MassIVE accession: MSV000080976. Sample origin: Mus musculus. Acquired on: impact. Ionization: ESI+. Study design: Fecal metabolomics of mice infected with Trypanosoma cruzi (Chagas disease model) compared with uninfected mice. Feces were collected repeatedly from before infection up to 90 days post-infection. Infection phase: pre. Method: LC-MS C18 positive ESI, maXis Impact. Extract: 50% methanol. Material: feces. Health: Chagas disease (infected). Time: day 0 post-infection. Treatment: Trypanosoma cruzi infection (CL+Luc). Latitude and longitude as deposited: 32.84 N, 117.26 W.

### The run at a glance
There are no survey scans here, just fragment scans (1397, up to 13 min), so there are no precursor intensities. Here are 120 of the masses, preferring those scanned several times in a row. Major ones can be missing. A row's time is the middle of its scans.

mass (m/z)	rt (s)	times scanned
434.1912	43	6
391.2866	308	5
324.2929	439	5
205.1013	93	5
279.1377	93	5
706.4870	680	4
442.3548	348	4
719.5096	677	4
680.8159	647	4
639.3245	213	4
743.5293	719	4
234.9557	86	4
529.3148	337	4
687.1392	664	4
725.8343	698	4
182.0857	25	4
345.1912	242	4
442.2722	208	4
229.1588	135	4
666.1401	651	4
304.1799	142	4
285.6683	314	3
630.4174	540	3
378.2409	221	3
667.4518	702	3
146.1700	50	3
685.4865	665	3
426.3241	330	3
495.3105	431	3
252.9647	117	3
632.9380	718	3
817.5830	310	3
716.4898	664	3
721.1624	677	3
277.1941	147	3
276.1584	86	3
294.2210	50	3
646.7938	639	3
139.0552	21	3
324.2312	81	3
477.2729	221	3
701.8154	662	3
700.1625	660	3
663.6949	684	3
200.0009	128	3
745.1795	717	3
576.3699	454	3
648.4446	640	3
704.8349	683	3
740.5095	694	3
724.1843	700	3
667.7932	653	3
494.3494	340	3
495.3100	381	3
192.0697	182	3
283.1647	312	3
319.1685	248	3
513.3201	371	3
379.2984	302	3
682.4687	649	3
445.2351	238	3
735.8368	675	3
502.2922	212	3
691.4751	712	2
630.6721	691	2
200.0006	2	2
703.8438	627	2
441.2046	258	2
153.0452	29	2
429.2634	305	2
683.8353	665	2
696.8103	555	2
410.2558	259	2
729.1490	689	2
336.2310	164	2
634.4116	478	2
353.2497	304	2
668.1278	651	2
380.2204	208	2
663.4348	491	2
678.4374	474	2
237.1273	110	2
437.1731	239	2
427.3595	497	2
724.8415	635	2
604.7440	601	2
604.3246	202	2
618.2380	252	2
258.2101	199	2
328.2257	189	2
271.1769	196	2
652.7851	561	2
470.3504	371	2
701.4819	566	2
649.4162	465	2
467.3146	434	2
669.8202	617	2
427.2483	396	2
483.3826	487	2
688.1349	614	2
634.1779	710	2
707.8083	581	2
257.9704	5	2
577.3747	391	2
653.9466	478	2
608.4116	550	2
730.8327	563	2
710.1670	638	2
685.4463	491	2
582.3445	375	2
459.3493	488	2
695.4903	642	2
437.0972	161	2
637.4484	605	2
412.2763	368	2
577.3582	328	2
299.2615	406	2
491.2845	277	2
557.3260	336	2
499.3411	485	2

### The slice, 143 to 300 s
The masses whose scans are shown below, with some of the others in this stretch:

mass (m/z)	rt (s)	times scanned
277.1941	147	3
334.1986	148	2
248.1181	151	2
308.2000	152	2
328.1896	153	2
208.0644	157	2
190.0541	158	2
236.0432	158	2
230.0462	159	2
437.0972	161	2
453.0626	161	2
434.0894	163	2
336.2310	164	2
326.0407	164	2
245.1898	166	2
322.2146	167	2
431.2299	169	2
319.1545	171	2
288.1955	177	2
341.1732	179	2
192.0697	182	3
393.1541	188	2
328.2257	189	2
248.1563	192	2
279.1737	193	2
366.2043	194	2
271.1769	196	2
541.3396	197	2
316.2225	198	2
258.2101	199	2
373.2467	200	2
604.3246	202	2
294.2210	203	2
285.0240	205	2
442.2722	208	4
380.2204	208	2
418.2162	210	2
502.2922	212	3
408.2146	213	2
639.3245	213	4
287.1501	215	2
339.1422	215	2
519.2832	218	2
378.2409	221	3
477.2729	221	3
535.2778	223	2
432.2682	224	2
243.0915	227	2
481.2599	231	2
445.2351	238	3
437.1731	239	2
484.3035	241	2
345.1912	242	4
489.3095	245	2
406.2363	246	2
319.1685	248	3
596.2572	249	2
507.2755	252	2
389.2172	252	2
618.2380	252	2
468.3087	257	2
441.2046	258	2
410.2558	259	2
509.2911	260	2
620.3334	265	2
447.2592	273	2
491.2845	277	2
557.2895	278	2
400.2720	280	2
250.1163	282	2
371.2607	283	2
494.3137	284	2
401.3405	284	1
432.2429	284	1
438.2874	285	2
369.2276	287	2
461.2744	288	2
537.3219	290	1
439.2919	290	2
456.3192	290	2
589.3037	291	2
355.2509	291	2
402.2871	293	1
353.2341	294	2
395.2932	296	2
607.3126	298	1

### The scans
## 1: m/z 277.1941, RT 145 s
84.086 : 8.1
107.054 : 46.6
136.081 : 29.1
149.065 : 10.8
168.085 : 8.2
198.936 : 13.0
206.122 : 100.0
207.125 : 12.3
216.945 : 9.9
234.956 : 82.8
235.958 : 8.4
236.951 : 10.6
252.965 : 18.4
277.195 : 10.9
No confident formula. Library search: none.

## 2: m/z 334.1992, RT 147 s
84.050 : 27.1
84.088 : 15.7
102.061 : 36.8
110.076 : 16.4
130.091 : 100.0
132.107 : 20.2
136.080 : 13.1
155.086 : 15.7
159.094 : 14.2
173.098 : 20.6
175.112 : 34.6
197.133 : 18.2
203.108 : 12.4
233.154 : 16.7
Ranked ion formulas (unconfirmed): C16H33NO2PS+ 0.12. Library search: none.

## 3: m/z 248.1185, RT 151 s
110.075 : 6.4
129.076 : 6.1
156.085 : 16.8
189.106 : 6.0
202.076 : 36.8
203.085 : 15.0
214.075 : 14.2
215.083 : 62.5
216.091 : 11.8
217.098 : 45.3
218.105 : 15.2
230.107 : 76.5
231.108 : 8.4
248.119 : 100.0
Precursor loses H2O to 230.107, C2H6O to 202.076. No confident formula. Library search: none.

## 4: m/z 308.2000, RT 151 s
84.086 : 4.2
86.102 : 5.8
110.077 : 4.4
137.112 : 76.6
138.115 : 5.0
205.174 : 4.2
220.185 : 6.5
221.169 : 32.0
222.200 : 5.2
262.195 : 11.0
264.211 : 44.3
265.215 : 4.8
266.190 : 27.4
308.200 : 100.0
Precursor loses C2H2O to 266.190, CO2 to 264.211, CH2O2 to 262.195. Tentative composition C16H26N3O3+. This scan alone may not settle the call.

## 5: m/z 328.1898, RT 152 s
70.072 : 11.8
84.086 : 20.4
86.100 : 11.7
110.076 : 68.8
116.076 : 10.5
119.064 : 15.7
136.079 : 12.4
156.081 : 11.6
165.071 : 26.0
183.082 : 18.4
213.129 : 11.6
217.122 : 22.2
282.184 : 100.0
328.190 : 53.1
Precursor loses CH2O2 to 282.184. Likely formula C15H25N3O5 ([M+H]+, ion C15H26N3O5+). This scan alone may not settle the call. Estimated probability 0.70.

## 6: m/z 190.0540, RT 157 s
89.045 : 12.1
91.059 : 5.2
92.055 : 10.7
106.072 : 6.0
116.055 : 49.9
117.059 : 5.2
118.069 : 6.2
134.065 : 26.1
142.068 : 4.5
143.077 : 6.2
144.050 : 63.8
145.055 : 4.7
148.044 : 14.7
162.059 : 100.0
Likely metal adduct ion. Estimated probability 0.68.

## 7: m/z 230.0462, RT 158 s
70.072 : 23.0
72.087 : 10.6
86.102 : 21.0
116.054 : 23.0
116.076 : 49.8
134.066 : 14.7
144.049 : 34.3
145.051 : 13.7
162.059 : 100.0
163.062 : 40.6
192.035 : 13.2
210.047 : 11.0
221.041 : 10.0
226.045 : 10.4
Likely formula C7H13NO4S ([M+Na]+, ion C7H13NNaO4S+). Estimated probability 0.78. Likely class: Carboxylic acids and derivatives. Another ion of the same compound would help confirm this.

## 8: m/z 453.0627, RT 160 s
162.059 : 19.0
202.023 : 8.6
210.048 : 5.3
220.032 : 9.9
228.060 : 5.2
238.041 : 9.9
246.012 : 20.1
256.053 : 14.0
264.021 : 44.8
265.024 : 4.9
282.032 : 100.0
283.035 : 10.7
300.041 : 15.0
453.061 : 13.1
Ranked ion formulas (unconfirmed): C18H17N2O10S+ 0.24. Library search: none.

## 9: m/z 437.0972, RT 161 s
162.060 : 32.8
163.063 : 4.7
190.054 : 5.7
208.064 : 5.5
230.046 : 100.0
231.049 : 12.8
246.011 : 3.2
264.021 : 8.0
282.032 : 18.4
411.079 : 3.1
Tentative composition C20H18N2NaO8+. Estimated probability 0.87.

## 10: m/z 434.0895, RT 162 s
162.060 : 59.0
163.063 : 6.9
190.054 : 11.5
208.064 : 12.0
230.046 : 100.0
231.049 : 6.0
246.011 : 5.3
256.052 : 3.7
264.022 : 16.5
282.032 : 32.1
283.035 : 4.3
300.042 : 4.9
Ranked ion formulas (unconfirmed): C15H20N3O10S+ 0.29. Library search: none.

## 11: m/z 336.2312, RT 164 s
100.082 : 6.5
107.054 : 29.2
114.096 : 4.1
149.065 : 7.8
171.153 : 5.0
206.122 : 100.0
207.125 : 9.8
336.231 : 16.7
Tentative composition C18H30N3O3+. This scan alone may not settle the call. Much of the strong signal is not assigned to this ion.

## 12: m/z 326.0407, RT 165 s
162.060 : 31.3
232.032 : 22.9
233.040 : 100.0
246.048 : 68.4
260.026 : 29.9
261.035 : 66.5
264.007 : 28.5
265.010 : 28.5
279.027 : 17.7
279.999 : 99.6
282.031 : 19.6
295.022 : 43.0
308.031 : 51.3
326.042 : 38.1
Precursor loses H2O to 308.031, C2H6O to 279.999. [M+H]+ of C11H11N5O3S2, probably Urothion, CSc1c(C(O)CO)sc2nc3nc(N)[nH]c(=O)c3nc12.

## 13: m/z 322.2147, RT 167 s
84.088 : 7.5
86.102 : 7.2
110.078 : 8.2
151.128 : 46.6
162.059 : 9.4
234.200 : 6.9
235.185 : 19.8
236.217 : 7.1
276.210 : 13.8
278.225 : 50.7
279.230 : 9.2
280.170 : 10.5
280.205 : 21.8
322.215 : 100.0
Precursor loses C2H2O to 280.205, CO2 to 278.225, CH2O2 to 276.210. No confident formula. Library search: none.

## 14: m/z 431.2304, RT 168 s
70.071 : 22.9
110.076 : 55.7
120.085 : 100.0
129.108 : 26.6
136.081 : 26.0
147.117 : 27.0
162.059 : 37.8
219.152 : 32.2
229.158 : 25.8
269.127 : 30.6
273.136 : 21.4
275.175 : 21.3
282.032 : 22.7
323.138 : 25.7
No confident formula. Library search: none.

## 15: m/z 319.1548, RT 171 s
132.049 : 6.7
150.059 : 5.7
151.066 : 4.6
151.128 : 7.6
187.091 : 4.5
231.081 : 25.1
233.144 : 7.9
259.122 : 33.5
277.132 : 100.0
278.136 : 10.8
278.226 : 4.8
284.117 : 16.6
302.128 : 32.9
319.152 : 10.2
Precursor loses NH3 to 302.128, H2O + NH3 to 284.117. Tentative composition C14H19N6O3+. This scan alone may not settle the call. Estimated probability 0.69.

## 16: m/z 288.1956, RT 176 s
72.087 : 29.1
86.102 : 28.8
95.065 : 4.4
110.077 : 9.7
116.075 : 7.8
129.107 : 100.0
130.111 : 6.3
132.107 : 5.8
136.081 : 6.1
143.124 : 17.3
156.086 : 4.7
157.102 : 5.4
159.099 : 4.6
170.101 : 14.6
Likely formula C13H25N3O4 ([M+H]+, ion C13H26N3O4+). Much of the strong signal is not assigned to this ion.

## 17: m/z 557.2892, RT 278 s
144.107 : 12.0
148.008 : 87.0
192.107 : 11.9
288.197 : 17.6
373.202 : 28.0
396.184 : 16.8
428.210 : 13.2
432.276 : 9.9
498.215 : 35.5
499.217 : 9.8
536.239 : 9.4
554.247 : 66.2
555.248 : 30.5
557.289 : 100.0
Precursor loses C3H9N to 498.215. Tentative composition C25H46N2NaO8S+. Another ion of the same compound would help confirm this. Estimated probability 0.64.

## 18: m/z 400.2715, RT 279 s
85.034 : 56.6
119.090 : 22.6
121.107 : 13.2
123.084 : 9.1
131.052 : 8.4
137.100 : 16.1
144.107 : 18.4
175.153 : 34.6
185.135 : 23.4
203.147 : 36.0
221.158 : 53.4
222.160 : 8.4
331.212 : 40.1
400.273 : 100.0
Ion formula C21H38NO6+; adduct and structure open. Much of the strong signal is not assigned to this ion.

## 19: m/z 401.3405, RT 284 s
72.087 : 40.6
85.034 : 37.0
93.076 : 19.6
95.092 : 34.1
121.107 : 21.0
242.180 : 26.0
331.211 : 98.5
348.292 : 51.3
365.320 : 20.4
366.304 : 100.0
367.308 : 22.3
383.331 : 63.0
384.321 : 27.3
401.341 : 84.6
Precursor loses H2O to 383.331, H2O + NH3 to 366.304, 2 H2O to 365.320. Likely formula C22H44N2O4 ([M+H]+, ion C22H45N2O4+). Much of the strong signal is not assigned to this ion.

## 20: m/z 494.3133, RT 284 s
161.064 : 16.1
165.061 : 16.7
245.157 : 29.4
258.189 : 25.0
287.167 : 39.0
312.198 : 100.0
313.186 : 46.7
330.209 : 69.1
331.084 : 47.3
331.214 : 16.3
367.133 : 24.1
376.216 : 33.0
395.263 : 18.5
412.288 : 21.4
Tentative composition C27H44NO7+. This spectrum alone may not be enough to confirm it.

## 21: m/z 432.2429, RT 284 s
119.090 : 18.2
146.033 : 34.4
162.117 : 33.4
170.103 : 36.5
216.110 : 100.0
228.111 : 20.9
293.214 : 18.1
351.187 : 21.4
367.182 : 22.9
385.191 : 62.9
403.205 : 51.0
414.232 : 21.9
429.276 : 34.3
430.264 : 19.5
Precursor loses H2O to 414.232. No confident formula. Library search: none.

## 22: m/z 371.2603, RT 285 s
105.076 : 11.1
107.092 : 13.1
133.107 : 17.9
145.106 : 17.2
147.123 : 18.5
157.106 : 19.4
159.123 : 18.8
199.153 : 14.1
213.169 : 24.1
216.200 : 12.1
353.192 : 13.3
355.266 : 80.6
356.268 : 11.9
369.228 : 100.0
Ion formula C24H35O3+; adduct and structure open.

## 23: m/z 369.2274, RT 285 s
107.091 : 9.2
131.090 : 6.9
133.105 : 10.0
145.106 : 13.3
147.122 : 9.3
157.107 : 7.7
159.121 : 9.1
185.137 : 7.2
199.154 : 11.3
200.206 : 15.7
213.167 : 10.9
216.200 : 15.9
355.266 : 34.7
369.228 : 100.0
Ion formula C18H34NaO6+; adduct and structure open. Another ion of the same compound would help confirm this.

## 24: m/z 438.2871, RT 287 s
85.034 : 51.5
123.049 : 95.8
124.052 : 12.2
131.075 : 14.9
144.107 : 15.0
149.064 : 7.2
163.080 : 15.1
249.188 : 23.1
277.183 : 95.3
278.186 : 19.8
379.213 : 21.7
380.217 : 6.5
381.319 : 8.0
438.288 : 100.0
Precursor loses C3H9N to 379.213. Tentative composition C24H40NO6+. This scan alone may not settle the call.

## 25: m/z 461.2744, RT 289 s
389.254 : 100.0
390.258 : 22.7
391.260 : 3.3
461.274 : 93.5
Likely formula C21H42O9 ([M+Na]+, ion C21H42NaO9+). Estimated probability 0.78.
Candidates for C21H42O9 [M+Na]+, with the chance of each: 24% CC(O)COC(C)COC(C)COC(C)COC(C)COC(C)COCCC(=O)O; 11% CC(O)COC(C)COC(C)COC(C)COC(C)COC(C)COC(C)C(=O)O (in silico); 65% other

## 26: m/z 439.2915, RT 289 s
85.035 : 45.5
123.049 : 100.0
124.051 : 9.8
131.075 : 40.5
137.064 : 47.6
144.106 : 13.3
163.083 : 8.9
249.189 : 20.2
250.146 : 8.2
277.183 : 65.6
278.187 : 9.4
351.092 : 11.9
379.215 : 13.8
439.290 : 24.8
Elutes with scan 25, and together they fit one molecule, C21H42O9, as [M+Na]+ there and [M+H]+ here. So this ion is probably C21H43O9+.

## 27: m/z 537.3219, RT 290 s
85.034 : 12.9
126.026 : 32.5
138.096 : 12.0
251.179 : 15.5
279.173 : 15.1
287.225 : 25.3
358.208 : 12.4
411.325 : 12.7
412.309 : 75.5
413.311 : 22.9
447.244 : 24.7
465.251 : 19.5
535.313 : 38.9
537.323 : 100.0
Likely formula C25H48N2O8S ([M+H]+, ion C25H49N2O8S+). Estimated probability 0.87. Likely class: Fatty Acyls. This scan alone may not settle the call.
Candidates for C25H48N2O8S [M+H]+, with the chance of each: 18% C[N+](C)(C)CC(CC(=O)[O-])OC(=O)CCCCCCCCCCCCCCC(=O)NCCS(=O)(=O)O (in silico); 82% other

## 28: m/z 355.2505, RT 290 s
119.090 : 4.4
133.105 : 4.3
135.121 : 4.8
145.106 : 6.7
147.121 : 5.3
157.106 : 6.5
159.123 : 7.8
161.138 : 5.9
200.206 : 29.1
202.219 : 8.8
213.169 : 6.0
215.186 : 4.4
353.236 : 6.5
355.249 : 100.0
Tentative composition C20H35O5+.

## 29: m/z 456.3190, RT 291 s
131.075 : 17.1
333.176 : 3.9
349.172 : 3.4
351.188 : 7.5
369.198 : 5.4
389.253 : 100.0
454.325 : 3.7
Comes out with scan 25, and together they fit one molecule, C21H42O9, as [M+Na]+ there and [M+NH4]+ here. So this ion is probably C21H46NO9+.

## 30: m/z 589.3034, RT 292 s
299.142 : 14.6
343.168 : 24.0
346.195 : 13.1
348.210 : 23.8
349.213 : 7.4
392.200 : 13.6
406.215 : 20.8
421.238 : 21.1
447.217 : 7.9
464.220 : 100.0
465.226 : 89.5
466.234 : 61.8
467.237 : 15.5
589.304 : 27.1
Likely formula C33H40N4O6 ([M+H]+, ion C33H41N4O6+). Estimated probability 0.87. Likely class: Tetrapyrroles and derivatives.
Candidates for C33H40N4O6 [M+H]+, with the chance of each: 13% CC=C1C(=CC2=NC(=Cc3[nH]c(CC4NC(=O)C(CC)=C4C)c(C)c3CCC(=O)O)C(CCC(=O)O)=C2C)NC(=O)C1C (in silico); 87% other

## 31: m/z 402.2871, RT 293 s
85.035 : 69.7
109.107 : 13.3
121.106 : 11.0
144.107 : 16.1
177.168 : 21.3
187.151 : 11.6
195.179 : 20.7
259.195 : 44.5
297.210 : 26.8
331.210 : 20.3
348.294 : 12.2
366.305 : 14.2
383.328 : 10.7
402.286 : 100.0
Tentative composition C21H40NO6+. This scan alone may not settle the call. Much of the strong signal is not assigned to this ion.

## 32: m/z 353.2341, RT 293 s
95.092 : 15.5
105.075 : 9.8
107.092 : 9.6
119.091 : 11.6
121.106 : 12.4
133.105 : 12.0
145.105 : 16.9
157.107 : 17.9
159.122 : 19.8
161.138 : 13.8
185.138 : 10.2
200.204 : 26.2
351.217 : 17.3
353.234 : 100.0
Tentative composition C20H33O5+. Much of the strong signal is not assigned to this ion.

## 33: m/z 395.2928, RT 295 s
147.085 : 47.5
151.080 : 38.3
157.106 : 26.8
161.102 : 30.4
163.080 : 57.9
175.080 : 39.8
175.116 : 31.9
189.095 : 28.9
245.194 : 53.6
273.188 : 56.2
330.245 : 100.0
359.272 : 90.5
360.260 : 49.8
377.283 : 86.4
Precursor loses H2O to 377.283, 2 H2O to 359.272. Ion formula C22H39N2O4+; adduct and structure open. This scan alone may not settle the call. Much of the strong signal is not assigned to this ion.

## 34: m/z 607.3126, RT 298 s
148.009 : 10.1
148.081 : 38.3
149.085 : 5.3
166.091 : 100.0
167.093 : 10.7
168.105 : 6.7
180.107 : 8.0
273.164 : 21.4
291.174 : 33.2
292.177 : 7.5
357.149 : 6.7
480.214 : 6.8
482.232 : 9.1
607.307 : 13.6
Likely formula C33H42N4O7 ([M+H]+, ion C33H43N4O7+).

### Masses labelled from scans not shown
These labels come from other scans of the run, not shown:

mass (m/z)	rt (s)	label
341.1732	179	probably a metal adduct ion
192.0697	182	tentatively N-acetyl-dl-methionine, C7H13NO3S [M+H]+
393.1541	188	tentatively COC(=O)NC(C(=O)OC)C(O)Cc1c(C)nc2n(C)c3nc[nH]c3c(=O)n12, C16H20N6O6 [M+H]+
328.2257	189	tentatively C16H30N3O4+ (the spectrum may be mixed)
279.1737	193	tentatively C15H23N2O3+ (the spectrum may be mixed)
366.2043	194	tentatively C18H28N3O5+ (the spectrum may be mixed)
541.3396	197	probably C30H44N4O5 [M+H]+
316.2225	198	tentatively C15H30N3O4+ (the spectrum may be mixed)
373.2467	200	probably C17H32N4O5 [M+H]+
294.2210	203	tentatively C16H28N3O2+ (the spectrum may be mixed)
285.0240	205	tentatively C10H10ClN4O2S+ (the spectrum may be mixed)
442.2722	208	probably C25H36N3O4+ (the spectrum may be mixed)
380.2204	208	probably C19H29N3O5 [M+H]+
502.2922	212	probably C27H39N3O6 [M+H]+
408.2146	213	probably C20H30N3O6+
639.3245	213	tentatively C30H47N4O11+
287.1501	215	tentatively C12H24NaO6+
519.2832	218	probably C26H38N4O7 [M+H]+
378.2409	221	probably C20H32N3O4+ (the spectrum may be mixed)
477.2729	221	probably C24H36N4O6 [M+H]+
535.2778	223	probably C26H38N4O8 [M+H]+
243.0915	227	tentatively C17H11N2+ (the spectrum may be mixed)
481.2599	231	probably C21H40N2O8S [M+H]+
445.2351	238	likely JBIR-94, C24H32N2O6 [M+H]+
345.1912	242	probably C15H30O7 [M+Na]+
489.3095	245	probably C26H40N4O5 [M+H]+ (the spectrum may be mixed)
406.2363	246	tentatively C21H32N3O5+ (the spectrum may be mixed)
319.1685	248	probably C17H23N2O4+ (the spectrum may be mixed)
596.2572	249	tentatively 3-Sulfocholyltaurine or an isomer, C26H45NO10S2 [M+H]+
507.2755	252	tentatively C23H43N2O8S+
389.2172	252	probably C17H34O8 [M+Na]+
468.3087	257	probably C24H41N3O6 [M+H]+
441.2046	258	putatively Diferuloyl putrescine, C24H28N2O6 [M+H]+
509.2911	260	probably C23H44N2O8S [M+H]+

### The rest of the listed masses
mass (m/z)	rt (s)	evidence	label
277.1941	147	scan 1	no label
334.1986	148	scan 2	no label
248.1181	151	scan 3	no label
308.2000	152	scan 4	tentatively C16H26N3O3+
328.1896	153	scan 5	probably C15H25N3O5 [M+H]+
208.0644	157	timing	probably [M+H]+ of the molecule that gives 230.0462 (C7H13NO4S)
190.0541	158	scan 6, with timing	probably [M+H-H2O]+ of the molecule that gives 230.0462 (C7H13NO4S)
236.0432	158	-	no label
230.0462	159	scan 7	probably C7H13NO4S [M+Na]+
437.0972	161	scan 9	tentatively C20H18N2NaO8+
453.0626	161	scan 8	no label
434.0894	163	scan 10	no label
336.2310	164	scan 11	tentatively C18H30N3O3+ (the spectrum may be mixed)
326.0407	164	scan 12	likely Urothion, C11H11N5O3S2 [M+H]+
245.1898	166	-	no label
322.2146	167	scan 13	no label
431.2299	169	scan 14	no label
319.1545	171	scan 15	tentatively C14H19N6O3+
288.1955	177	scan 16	probably C13H25N3O4 [M+H]+ (the spectrum may be mixed)
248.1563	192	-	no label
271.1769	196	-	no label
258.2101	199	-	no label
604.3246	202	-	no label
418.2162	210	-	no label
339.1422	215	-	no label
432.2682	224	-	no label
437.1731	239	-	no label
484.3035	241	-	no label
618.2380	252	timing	probably [M+Na]+ of the molecule that gives 596.2572 (tentatively 3-Sulfocholyltaurine or an isomer)
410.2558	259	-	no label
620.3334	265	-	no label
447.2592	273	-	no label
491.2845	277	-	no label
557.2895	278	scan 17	tentatively C25H46N2NaO8S+
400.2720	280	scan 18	probably C21H38NO6+ (the spectrum may be mixed)
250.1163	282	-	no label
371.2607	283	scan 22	probably C24H35O3+
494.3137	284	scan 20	tentatively C27H44NO7+
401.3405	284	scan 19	probably C22H44N2O4 [M+H]+ (the spectrum may be mixed)
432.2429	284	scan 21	no label
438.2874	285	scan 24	tentatively C24H40NO6+
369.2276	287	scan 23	probably C18H34NaO6+
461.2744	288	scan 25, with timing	probably [M+Na]+ of the molecule that gives 456.3192 (C21H42O9)
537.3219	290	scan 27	probably C25H48N2O8S [M+H]+
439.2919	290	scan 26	tentatively C21H43O9+ (the spectrum may be mixed)
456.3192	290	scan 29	probably C21H42O9 [M+NH4]+
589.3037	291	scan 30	probably C33H40N4O6 [M+H]+
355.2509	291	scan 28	tentatively C20H35O5+
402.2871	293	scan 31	tentatively C21H40NO6+ (the spectrum may be mixed)
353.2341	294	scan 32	tentatively C20H33O5+ (the spectrum may be mixed)
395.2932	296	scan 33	probably C22H39N2O4+ (the spectrum may be mixed)
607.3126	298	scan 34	probably C33H42N4O7 [M+H]+

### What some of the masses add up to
- At 159 s, 3 masses probably come from one molecule, C7H13NO4S: 230.0462 [M+Na]+, 208.0644 [M+H]+ and 190.0541 [M+H-H2O]+.
- At 249 s, 2 masses probably come from one molecule, tentatively 3-Sulfocholyltaurine or an isomer (C26H45NO10S2): 596.2572 [M+H]+ and 618.2380 [M+Na]+.
- At 290 s, 2 masses probably come from one molecule, C21H42O9: 456.3192 [M+NH4]+ and 461.2744 [M+Na]+.